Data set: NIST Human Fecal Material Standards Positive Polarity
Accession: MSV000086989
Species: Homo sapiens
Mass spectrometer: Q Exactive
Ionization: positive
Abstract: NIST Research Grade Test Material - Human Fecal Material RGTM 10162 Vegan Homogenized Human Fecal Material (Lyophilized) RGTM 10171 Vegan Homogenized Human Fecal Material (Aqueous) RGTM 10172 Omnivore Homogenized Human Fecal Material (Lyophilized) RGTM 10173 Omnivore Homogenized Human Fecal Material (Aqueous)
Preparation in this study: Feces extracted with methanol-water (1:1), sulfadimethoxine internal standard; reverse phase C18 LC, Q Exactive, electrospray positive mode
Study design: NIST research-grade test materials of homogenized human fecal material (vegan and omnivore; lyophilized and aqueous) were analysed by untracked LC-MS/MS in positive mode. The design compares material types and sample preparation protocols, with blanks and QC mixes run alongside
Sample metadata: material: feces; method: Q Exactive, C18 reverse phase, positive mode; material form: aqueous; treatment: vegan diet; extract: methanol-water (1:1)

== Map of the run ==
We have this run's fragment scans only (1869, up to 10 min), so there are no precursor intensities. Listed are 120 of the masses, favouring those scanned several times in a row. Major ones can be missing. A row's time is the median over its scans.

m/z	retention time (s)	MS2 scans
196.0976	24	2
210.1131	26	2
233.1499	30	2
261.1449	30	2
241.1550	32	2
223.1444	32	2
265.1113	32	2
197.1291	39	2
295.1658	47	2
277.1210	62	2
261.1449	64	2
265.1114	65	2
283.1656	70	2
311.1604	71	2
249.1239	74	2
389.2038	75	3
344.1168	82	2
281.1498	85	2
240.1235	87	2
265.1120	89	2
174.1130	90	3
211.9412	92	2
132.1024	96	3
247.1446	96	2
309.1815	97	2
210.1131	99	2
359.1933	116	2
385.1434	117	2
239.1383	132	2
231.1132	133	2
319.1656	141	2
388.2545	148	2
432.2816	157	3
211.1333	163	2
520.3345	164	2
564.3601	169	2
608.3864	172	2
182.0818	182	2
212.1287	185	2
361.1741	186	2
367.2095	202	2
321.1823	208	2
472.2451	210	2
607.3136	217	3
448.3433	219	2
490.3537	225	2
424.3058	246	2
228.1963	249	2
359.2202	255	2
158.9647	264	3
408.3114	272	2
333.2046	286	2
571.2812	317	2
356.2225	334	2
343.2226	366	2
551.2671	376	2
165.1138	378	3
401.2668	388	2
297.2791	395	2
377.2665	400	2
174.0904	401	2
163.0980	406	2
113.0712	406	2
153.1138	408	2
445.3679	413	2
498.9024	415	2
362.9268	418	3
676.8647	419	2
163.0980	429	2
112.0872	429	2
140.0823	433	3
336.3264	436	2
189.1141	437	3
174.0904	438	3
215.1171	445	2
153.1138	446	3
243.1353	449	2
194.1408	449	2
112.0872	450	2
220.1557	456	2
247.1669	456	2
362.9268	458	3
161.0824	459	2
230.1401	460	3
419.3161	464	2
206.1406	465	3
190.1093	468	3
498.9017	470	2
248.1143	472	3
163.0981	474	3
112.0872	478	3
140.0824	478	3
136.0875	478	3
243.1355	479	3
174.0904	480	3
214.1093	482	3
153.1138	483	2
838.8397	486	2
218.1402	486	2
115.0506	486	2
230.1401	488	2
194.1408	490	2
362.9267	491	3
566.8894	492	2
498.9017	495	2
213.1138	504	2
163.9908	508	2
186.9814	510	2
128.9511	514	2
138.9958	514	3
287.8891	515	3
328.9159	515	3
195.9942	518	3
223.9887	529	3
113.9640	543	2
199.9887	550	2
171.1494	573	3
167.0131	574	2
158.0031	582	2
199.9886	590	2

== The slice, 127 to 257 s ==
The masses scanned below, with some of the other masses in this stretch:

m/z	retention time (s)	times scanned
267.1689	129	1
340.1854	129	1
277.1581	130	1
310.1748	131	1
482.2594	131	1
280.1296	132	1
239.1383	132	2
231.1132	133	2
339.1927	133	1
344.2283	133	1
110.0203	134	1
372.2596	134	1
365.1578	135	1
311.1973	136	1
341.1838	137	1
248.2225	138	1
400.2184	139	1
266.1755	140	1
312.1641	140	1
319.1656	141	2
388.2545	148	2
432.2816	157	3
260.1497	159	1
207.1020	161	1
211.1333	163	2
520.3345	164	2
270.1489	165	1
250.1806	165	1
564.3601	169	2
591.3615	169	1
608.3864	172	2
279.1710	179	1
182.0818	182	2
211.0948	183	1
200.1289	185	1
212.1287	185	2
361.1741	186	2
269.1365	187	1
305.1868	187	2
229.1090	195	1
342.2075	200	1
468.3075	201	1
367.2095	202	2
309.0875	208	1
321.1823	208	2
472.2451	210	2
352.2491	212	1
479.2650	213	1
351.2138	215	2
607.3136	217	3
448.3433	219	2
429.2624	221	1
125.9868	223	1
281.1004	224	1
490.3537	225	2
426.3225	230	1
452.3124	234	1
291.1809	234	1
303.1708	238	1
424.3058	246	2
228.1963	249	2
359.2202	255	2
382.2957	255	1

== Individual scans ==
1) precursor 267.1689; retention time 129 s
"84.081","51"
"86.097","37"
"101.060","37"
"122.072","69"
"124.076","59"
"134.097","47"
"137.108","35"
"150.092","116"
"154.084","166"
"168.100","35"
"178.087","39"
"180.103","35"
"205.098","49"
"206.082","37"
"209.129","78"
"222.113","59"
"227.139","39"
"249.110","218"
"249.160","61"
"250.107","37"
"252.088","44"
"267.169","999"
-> Ion formula probably C12H24N2NaO3+. This scan alone may not settle the call.

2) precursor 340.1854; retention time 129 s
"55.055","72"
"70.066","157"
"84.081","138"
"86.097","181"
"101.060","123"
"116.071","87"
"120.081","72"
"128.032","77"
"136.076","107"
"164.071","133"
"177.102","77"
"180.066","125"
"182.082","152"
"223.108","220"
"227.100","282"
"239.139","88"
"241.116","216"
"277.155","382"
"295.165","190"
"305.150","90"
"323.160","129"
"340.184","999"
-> C14H27N3NaO5+; most likely C14H27N3O5 as [M+Na]+. No structure assigned. Estimated probability 0.80.
Peak formulas, by exact mass: 55.055 = C4H7+; 70.066 = C4H8N+; 84.081 = C5H10N+; 86.097 = C5H12N+; 101.060 = C5H9O2+; 116.071 = C5H10NO2+; 120.081 = C8H10N+; 128.032 = C3H7NNaO3+; 136.076 = C8H10NO+; 164.071 = C9H10NO2+; 177.102 = C10H13N2O+; 180.066 = C9H10NO3+; 182.082 = C9H12NO3+; 223.108 = C11H15N2O3+; 227.100 = C8H16N2NaO4+ (loss of C6H11NO); 239.139 = C12H19N2O3+; 241.116 = C9H18N2NaO4+ (loss of C5H9NO); 340.184 = C14H27N3NaO5+ precursor

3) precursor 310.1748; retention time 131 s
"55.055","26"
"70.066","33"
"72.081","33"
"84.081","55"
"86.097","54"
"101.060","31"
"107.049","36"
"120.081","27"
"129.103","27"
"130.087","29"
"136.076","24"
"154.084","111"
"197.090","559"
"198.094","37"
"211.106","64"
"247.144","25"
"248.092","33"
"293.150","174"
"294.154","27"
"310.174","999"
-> C13H25N3NaO4+; most likely C13H25N3O4 as [M+Na]+. No structure assigned. Estimated probability 0.83.
Peak formulas, by exact mass: 55.055 = C4H7+; 70.066 = C4H8N+; 72.081 = C4H10N+; 84.081 = C5H10N+; 86.097 = C5H12N+; 101.060 = C5H9O2+; 107.049 = C7H7O+; 120.081 = C8H10N+; 129.103 = C6H13N2O+ (loss of C7H12NNaO3); 130.087 = C6H12NO2+ (loss of C7H13N2NaO2); 136.076 = C8H10NO+; 154.084 = C6H13NNaO2+ (loss of C7H12N2O2); 197.090 = C7H14N2NaO3+ (loss of C6H11NO); 211.106 = C8H16N2NaO3+ (loss of C5H9NO); 310.174 = C13H25N3NaO4+ precursor

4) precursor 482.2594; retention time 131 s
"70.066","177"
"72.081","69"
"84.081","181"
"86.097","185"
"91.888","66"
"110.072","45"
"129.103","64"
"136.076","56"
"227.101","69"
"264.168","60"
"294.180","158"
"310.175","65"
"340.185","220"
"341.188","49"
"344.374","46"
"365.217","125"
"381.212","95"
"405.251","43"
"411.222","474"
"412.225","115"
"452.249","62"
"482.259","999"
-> Ion formula probably C20H37N5NaO7+. Estimated probability 0.60.
Peak formulas, by exact mass: 70.066 = C4H8N+; 72.081 = C4H10N+; 84.081 = C5H10N+; 86.097 = C5H12N+; 110.072 = C5H8N3+; 129.103 = C6H13N2O+; 136.076 = C8H10NO+; 227.101 = C8H16N2NaO4+; 264.168 = C12H23N3NaO2+; 294.180 = C13H25N3NaO3+ (loss of C7H12N2O4); 310.175 = C13H25N3NaO4+ (loss of C7H12N2O3); 340.185 = C14H27N3NaO5+ (loss of C6H10N2O2); 365.217 = C16H30N4NaO4+ (loss of C4H7NO3); 381.212 = C16H30N4NaO5+ (loss of C4H7NO2); 411.222 = C17H32N4NaO6+ (loss of C3H5NO); 452.249 = C19H35N5NaO6+ (loss of CH2O); 482.259 = C20H37N5NaO7+ precursor

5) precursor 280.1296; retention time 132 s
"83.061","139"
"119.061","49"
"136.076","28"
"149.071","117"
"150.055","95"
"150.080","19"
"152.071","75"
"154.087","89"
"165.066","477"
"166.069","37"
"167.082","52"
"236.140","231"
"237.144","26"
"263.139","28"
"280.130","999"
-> Ion formula probably C13H18N3O4+. Another ion of the same compound would help confirm this. Estimated probability 0.63.
Peak formulas, by exact mass: 83.061 = C4H7N2+ (loss of C9H11NO4); 119.061 = C7H7N2+ (loss of C6H11NO4); 136.076 = C8H10NO+ (loss of C5H8N2O3); 149.071 = C8H9N2O+ (loss of C5H9NO3); 150.055 = C8H8NO2+ (loss of C5H10N2O2); 152.071 = C8H10NO2+ (loss of C5H8N2O2); 154.087 = C8H12NO2+ (loss of C5H6N2O2); 165.066 = C8H9N2O2+ (loss of C5H9NO2); 167.082 = C8H11N2O2+ (loss of C5H7NO2); 236.140 = C12H18N3O2+ (loss of CO2); 280.130 = C13H18N3O4+ precursor

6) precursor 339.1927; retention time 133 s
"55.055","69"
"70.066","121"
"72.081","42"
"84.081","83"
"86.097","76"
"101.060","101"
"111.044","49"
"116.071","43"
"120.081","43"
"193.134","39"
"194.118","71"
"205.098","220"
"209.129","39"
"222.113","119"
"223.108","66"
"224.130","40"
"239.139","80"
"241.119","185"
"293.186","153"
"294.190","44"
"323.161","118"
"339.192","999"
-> Ion formula probably C17H27N2O5+. Estimated probability 0.85.
Peak formulas, by exact mass: 55.055 = C4H7+; 70.066 = C4H8N+; 72.081 = C4H10N+; 84.081 = C5H10N+; 86.097 = C5H12N+; 101.060 = C5H9O2+; 111.044 = C6H7O2+; 116.071 = C5H10NO2+; 120.081 = C8H10N+; 193.134 = C11H17N2O+ (loss of C6H10O4); 194.118 = C11H16NO2+ (loss of C6H11NO3); 205.098 = C11H13N2O2+ (loss of C6H14O3); 209.129 = C11H17N2O2+ (loss of C6H10O3); 222.113 = C12H16NO3+ (loss of C5H11NO2); 223.108 = C11H15N2O3+ (loss of C6H12O2); 224.130 = C12H18NO3+ (loss of C5H9NO2); 239.139 = C12H19N2O3+ (loss of C5H8O2); 241.119 = C11H17N2O4+ (loss of C6H10O); 293.186 = C16H25N2O3+ (loss of CH2O2); 323.161 = C16H23N2O5+ (loss of CH4); 339.192 = C17H27N2O5+ precursor

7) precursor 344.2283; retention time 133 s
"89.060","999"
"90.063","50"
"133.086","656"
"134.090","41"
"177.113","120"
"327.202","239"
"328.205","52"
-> heptaethylene glycol, OCCOCCOCCOCCOCCOCCOCCO; C14H30O8, [M+NH4]+. No standard was run. Estimated probability 0.96.
Peak formulas, by exact mass: 89.060 = C4H9O2+ from *CCOCCO; 133.086 = C6H13O3+ from *CCOCCOCCO; 177.113 = C8H17O4+ from *CCOCCOCCOCCO; 327.202 = C14H31O8+ (loss of NH3)
Chance of each structure for C14H30O8 [M+NH4]+: heptaethylene glycol, OCCOCCOCCOCCOCCOCCOCCO: 96%; other: 4%

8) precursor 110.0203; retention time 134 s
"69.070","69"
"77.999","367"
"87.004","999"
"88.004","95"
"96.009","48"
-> Likely inorganic or metal-containing ion. This scan alone may not settle the call. Estimated probability 0.89.

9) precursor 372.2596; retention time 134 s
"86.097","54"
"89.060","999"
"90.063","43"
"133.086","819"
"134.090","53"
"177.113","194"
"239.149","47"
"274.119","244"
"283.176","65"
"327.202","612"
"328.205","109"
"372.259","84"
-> C16H38NO8+; most likely C16H34O8 as [M+NH4]+. No structure assigned. Estimated probability 0.86.
Peak formulas, by exact mass: 89.060 = C4H9O2+; 133.086 = C6H13O3+; 177.113 = C8H17O4+; 239.149 = C10H23O6+ (loss of C6H15NO2); 283.176 = C12H27O7+ (loss of C4H11NO); 327.202 = C14H31O8+ (loss of C2H7N); 372.259 = C16H38NO8+ precursor

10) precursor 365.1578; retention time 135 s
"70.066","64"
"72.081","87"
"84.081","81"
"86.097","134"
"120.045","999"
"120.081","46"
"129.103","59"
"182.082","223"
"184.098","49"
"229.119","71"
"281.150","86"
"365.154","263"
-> Comes out with scan 7, and the two masses fit one molecule, C14H30O8, as [M+NH4]+ there and [M+K]+ here. Without that clue: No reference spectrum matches. Candidate ion formulas, none certain: C15H21N6O5+ 0.14. Small ions: 129.103 C6H13N2O+, 86.097 C5H12N+, 84.081 C5H10N+, 72.081 C4H10N+, 70.066 C4H8N+.

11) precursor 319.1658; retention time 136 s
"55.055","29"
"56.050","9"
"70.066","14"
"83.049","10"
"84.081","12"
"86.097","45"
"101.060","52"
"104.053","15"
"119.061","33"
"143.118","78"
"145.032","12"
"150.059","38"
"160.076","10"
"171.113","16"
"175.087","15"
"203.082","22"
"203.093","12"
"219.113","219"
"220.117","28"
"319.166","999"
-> Ion formula probably C17H23N2O4+. Estimated probability 0.50.
Peak formulas, by exact mass: 55.055 = C4H7+; 56.050 = C3H6N+; 70.066 = C4H8N+; 83.049 = C5H7O+; 84.081 = C5H10N+; 86.097 = C5H12N+; 101.060 = C5H9O2+; 119.061 = C7H7N2+; 143.118 = C7H15N2O+ (loss of C10H8O3); 160.076 = C10H10NO+ (loss of C7H13NO3); 171.113 = C8H15N2O2+ (loss of C9H8O2); 175.087 = C10H11N2O+ (loss of C7H12O3); 203.082 = C11H11N2O2+ (loss of C6H12O2); 219.113 = C12H15N2O2+ (loss of C5H8O2); 319.166 = C17H23N2O4+ precursor
Chance of each structure for C17H23N2O4 [M]+: O=C(O)CCCCn1c[n+](CCCCC(=O)O)c2ccccc21 (in silico): 15%; other: 85%

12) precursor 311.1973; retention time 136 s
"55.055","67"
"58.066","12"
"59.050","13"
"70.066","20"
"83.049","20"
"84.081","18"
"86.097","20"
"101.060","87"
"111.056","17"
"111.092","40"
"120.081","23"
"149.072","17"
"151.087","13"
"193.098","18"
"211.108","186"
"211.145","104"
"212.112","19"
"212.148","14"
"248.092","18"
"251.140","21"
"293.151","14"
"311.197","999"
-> Ion formula probably C16H27N2O4+. The call may need more than this one scan. Estimated probability 0.65.
Peak formulas, by exact mass: 55.055 = C4H7+; 58.066 = C3H8N+; 59.050 = C3H7O+; 70.066 = C4H8N+; 83.049 = C5H7O+; 84.081 = C5H10N+; 86.097 = C5H12N+; 101.060 = C5H9O2+; 111.056 = C5H7N2O+; 111.092 = C6H11N2+; 120.081 = C8H10N+ (loss of C8H17NO4); 149.072 = C8H9N2O+ (loss of C8H18O3); 151.087 = C8H11N2O+ (loss of C8H16O3); 193.098 = C10H13N2O2+ (loss of C6H14O2); 211.108 = C10H15N2O3+ (loss of C6H12O); 211.145 = C11H19N2O2+ (loss of C5H8O2); 251.140 = C13H19N2O3+ (loss of C3H8O); 311.197 = C16H27N2O4+ precursor

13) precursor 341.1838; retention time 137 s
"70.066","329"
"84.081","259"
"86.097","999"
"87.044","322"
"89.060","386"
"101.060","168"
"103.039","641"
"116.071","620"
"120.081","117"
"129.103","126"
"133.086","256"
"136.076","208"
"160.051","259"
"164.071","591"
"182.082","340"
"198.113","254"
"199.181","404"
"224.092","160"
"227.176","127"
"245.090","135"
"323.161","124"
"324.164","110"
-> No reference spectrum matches. No confident formula. Small ions: 136.076 C8H10NO+, 133.086 C6H13O3+, 129.103 C6H13N2O+, 120.081 C8H10N+, 116.071 C5H10NO2+, 103.039 C4H7O3+, 101.060 C5H9O2+, 89.060 C4H9O2+, 87.044 C4H7O2+, 86.097 C5H12N+, 84.081 C5H10N+, 70.066 C4H8N+. Commonly read as 136.076 (tyrosine immonium), 133.086 (polyethylene glycol unit), 89.060 (polyethylene glycol unit), though other structures fit.

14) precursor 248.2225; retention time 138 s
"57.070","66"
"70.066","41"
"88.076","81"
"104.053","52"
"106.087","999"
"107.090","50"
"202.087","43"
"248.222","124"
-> C13H30NO3+; most likely C13H29NO3 as [M+H]+. No structure assigned. Estimated probability 0.81.
Peak formulas, by exact mass: 57.070 = C4H9+ (loss of C9H21NO3); 70.066 = C4H8N+; 88.076 = C4H10NO+ (loss of C9H20O2); 106.087 = C4H12NO2+ (loss of C9H18O); 248.222 = C13H30NO3+ precursor

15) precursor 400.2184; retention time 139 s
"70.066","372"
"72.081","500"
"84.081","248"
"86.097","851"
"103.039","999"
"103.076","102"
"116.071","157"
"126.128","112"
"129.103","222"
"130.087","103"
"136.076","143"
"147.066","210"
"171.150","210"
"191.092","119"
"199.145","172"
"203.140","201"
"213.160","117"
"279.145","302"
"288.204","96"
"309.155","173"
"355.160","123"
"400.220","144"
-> Ion formula probably C16H34NO10+. Estimated probability 0.59.
Peak formulas, by exact mass: 103.039 = C4H7O3+; 103.076 = C5H11O2+; 147.066 = C6H11O4+; 191.092 = C8H15O5+; 279.145 = C12H23O7+ (loss of C4H11NO3); 309.155 = C13H25O8+ (loss of C3H9NO2); 355.160 = C14H27O10+ (loss of C2H7N); 400.220 = C16H34NO10+ precursor

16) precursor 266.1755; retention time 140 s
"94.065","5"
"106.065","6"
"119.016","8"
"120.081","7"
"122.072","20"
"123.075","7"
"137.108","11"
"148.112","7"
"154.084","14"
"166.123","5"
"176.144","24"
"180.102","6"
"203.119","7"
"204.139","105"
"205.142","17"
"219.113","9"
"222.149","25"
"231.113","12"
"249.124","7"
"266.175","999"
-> Ion formula probably C15H24NO3+. Another ion of the same compound would help confirm this. Estimated probability 0.70.
Peak formulas, by exact mass: 94.065 = C6H8N+ (loss of C9H16O3); 106.065 = C7H8N+ (loss of C8H16O3); 120.081 = C8H10N+ (loss of C7H14O3); 148.112 = C10H14N+ (loss of C5H10O3); 166.123 = C10H16NO+ (loss of C5H8O2); 176.144 = C12H18N+ (loss of C3H6O3); 180.102 = C10H14NO2+ (loss of C5H10O); 204.139 = C13H18NO+ (loss of C2H6O2); 222.149 = C13H20NO2+ (loss of C2H4O); 266.175 = C15H24NO3+ precursor

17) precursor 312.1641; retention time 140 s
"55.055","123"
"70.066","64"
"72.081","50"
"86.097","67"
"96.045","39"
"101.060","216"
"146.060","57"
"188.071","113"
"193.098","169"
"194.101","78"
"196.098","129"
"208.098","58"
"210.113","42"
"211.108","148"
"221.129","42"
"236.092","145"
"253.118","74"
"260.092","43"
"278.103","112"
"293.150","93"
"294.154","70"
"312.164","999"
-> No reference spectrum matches. No confident formula. Precursor loses H2O to 294.154. Small ions: 101.060 C5H9O2+, 96.045 C5H6NO+, 86.097 C5H12N+, 72.081 C4H10N+, 70.066 C4H8N+, 55.055 C4H7+. Commonly read as 86.097 (leucine or isoleucine immonium), 70.066 (proline immonium), though other structures fit.

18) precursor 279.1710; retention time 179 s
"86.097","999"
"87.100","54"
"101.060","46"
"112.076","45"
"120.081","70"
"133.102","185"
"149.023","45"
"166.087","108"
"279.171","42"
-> C15H23N2O3+; most likely C15H22N2O3 as [M+H]+. No structure assigned. Estimated probability 0.98.
Peak formulas, by exact mass: 86.097 = C5H12N+ (loss of C10H11NO3); 101.060 = C5H9O2+ (loss of C10H14N2O); 112.076 = C6H10NO+ (loss of C9H13NO2); 120.081 = C8H10N+ (loss of C7H13NO3); 133.102 = C10H13+ (loss of C5H10N2O3); 149.023 = C8H5O3+ (loss of C7H18N2); 166.087 = C9H12NO2+ (loss of C6H11NO); 279.171 = C15H23N2O3+ precursor
Chance of each structure for C15H22N2O3 [M+H]+: H-Leu-Phe-OH, CC(C)CC(N)C(=O)NC(Cc1ccccc1)C(=O)O: 18%; H-Ile-Phe, CCC(C)C(N)C(=O)NC(Cc1ccccc1)C(=O)O: 13%; other: 69%

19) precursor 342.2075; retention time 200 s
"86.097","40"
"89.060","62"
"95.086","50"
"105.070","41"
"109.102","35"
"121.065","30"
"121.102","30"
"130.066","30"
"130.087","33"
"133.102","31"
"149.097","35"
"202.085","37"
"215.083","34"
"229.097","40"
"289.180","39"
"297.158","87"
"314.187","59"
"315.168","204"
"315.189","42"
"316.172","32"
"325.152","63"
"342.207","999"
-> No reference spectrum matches. No confident formula. Small ions: 149.097 C10H13O+, 133.102 C10H13+, 130.087 C6H12NO2+, 130.066 C9H8N+, 121.102 C9H13+, 121.065 C8H9O+, 109.102 C8H13+, 105.070 C8H9+, 95.086 C7H11+, 89.060 C4H9O2+, 86.097 C5H12N+. Commonly read as 89.060 (polyethylene glycol unit), 86.097 (leucine or isoleucine immonium), though other structures fit.

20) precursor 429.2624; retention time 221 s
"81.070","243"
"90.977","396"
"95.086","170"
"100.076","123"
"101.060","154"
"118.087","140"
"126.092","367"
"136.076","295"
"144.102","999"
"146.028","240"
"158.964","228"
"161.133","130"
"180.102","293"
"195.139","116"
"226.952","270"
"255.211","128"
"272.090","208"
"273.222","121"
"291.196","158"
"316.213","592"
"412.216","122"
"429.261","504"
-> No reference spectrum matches. No confident formula. Small ions: 161.133 C12H17+, 144.102 C7H14NO2+, 136.076 C8H10NO+, 126.092 C7H12NO+, 118.087 C5H12NO2+, 101.060 C5H9O2+, 100.076 C5H10NO+, 95.086 C7H11+, 81.070 C6H9+. Commonly read as 136.076 (tyrosine immonium), though other structures fit.

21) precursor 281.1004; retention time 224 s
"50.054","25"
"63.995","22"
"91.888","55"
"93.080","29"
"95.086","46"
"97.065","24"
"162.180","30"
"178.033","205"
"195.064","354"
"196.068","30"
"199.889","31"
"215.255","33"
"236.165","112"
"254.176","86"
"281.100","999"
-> Ion formula probably C12H18NaO6+.

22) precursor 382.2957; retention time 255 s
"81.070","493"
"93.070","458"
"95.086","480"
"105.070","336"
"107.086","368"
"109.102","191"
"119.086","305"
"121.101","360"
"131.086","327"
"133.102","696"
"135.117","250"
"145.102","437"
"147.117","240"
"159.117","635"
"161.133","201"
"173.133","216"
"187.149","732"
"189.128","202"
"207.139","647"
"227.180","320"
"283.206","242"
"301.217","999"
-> C22H40NO4+; most likely C22H36O4 as [M+NH4]+. No structure assigned. Estimated probability 0.80.
Peak formulas, by exact mass: 81.070 = C6H9+; 93.070 = C7H9+; 95.086 = C7H11+; 105.070 = C8H9+; 107.086 = C8H11+; 109.102 = C8H13+; 119.086 = C9H11+; 121.101 = C9H13+; 131.086 = C10H11+; 133.102 = C10H13+; 135.117 = C10H15+; 145.102 = C11H13+; 147.117 = C11H15+; 159.117 = C12H15+; 161.133 = C12H17+; 173.133 = C13H17+; 187.149 = C14H19+; 189.128 = C13H17O+; 207.139 = C13H19O2+ (loss of C9H21NO2); 283.206 = C20H27O+; 301.217 = C20H29O2+

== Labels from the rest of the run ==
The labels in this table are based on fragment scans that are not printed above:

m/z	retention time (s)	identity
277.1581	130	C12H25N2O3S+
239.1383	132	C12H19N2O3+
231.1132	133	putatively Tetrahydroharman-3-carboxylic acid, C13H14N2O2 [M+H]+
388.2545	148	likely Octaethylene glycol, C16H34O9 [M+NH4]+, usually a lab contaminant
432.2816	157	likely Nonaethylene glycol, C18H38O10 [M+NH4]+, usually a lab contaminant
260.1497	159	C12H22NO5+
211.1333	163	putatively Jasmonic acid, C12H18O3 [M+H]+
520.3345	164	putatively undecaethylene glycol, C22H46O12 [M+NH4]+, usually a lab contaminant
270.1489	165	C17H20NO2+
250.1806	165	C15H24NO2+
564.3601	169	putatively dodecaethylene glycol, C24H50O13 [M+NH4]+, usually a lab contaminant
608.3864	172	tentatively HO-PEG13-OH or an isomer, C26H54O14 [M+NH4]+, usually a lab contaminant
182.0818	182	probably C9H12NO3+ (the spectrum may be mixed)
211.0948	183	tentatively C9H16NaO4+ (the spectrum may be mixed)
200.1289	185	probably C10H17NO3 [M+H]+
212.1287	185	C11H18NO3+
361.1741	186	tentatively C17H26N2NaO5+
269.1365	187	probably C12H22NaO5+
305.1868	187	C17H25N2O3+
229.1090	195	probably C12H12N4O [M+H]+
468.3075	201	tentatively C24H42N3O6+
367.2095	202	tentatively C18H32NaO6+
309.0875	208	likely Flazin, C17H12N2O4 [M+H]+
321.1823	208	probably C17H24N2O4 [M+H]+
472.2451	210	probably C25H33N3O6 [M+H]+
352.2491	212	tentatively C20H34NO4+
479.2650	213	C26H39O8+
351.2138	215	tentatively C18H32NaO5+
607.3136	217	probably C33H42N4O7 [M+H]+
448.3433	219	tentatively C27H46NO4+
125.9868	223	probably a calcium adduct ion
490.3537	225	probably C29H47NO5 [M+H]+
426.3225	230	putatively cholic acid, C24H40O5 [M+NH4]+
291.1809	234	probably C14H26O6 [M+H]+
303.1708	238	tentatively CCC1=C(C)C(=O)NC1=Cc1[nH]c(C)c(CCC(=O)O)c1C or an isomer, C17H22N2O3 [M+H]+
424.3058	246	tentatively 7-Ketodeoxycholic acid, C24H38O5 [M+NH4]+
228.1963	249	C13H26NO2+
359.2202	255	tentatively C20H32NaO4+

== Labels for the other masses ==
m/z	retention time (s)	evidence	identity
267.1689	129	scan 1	tentatively C12H24N2NaO3+
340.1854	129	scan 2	probably C14H27N3O5 [M+Na]+
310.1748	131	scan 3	probably C13H25N3O4 [M+Na]+
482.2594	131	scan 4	tentatively C20H37N5NaO7+
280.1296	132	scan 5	tentatively C13H18N3O4+
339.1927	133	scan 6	tentatively C17H27N2O5+
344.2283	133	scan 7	heptaethylene glycol, C14H30O8 [M+NH4]+, usually a lab contaminant
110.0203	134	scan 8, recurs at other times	probably an inorganic or metal-containing ion (perhaps background, or a peak's tail)
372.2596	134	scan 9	probably C16H34O8 [M+NH4]+
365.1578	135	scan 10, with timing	probably [M+K]+ of the molecule that gives 344.2283 (heptaethylene glycol), usually a lab contaminant
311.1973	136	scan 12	tentatively C16H27N2O4+
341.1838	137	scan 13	unlabelled
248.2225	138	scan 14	probably C13H29NO3 [M+H]+
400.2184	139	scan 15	tentatively C16H34NO10+
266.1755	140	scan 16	tentatively C15H24NO3+
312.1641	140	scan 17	unlabelled
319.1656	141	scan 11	tentatively C17H23N2O4+
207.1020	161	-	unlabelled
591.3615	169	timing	probably [M+H]+ of the molecule that gives 608.3864 (tentatively HO-PEG13-OH or an isomer), usually a lab contaminant
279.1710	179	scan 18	probably C15H22N2O3 [M+H]+
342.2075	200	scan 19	unlabelled
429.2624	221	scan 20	unlabelled
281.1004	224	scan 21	tentatively C12H18NaO6+
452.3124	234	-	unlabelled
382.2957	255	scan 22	probably C22H36O4 [M+NH4]+

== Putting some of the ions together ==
- At 133 s, 2 masses probably come from one molecule, heptaethylene glycol (C14H30O8), usually a lab contaminant: 344.2283 [M+NH4]+ and 365.1578 [M+K]+.
- At 172 s, 2 masses probably come from one molecule, tentatively HO-PEG13-OH or an isomer (C26H54O14), usually a lab contaminant: 608.3864 [M+NH4]+ and 591.3615 [M+H]+.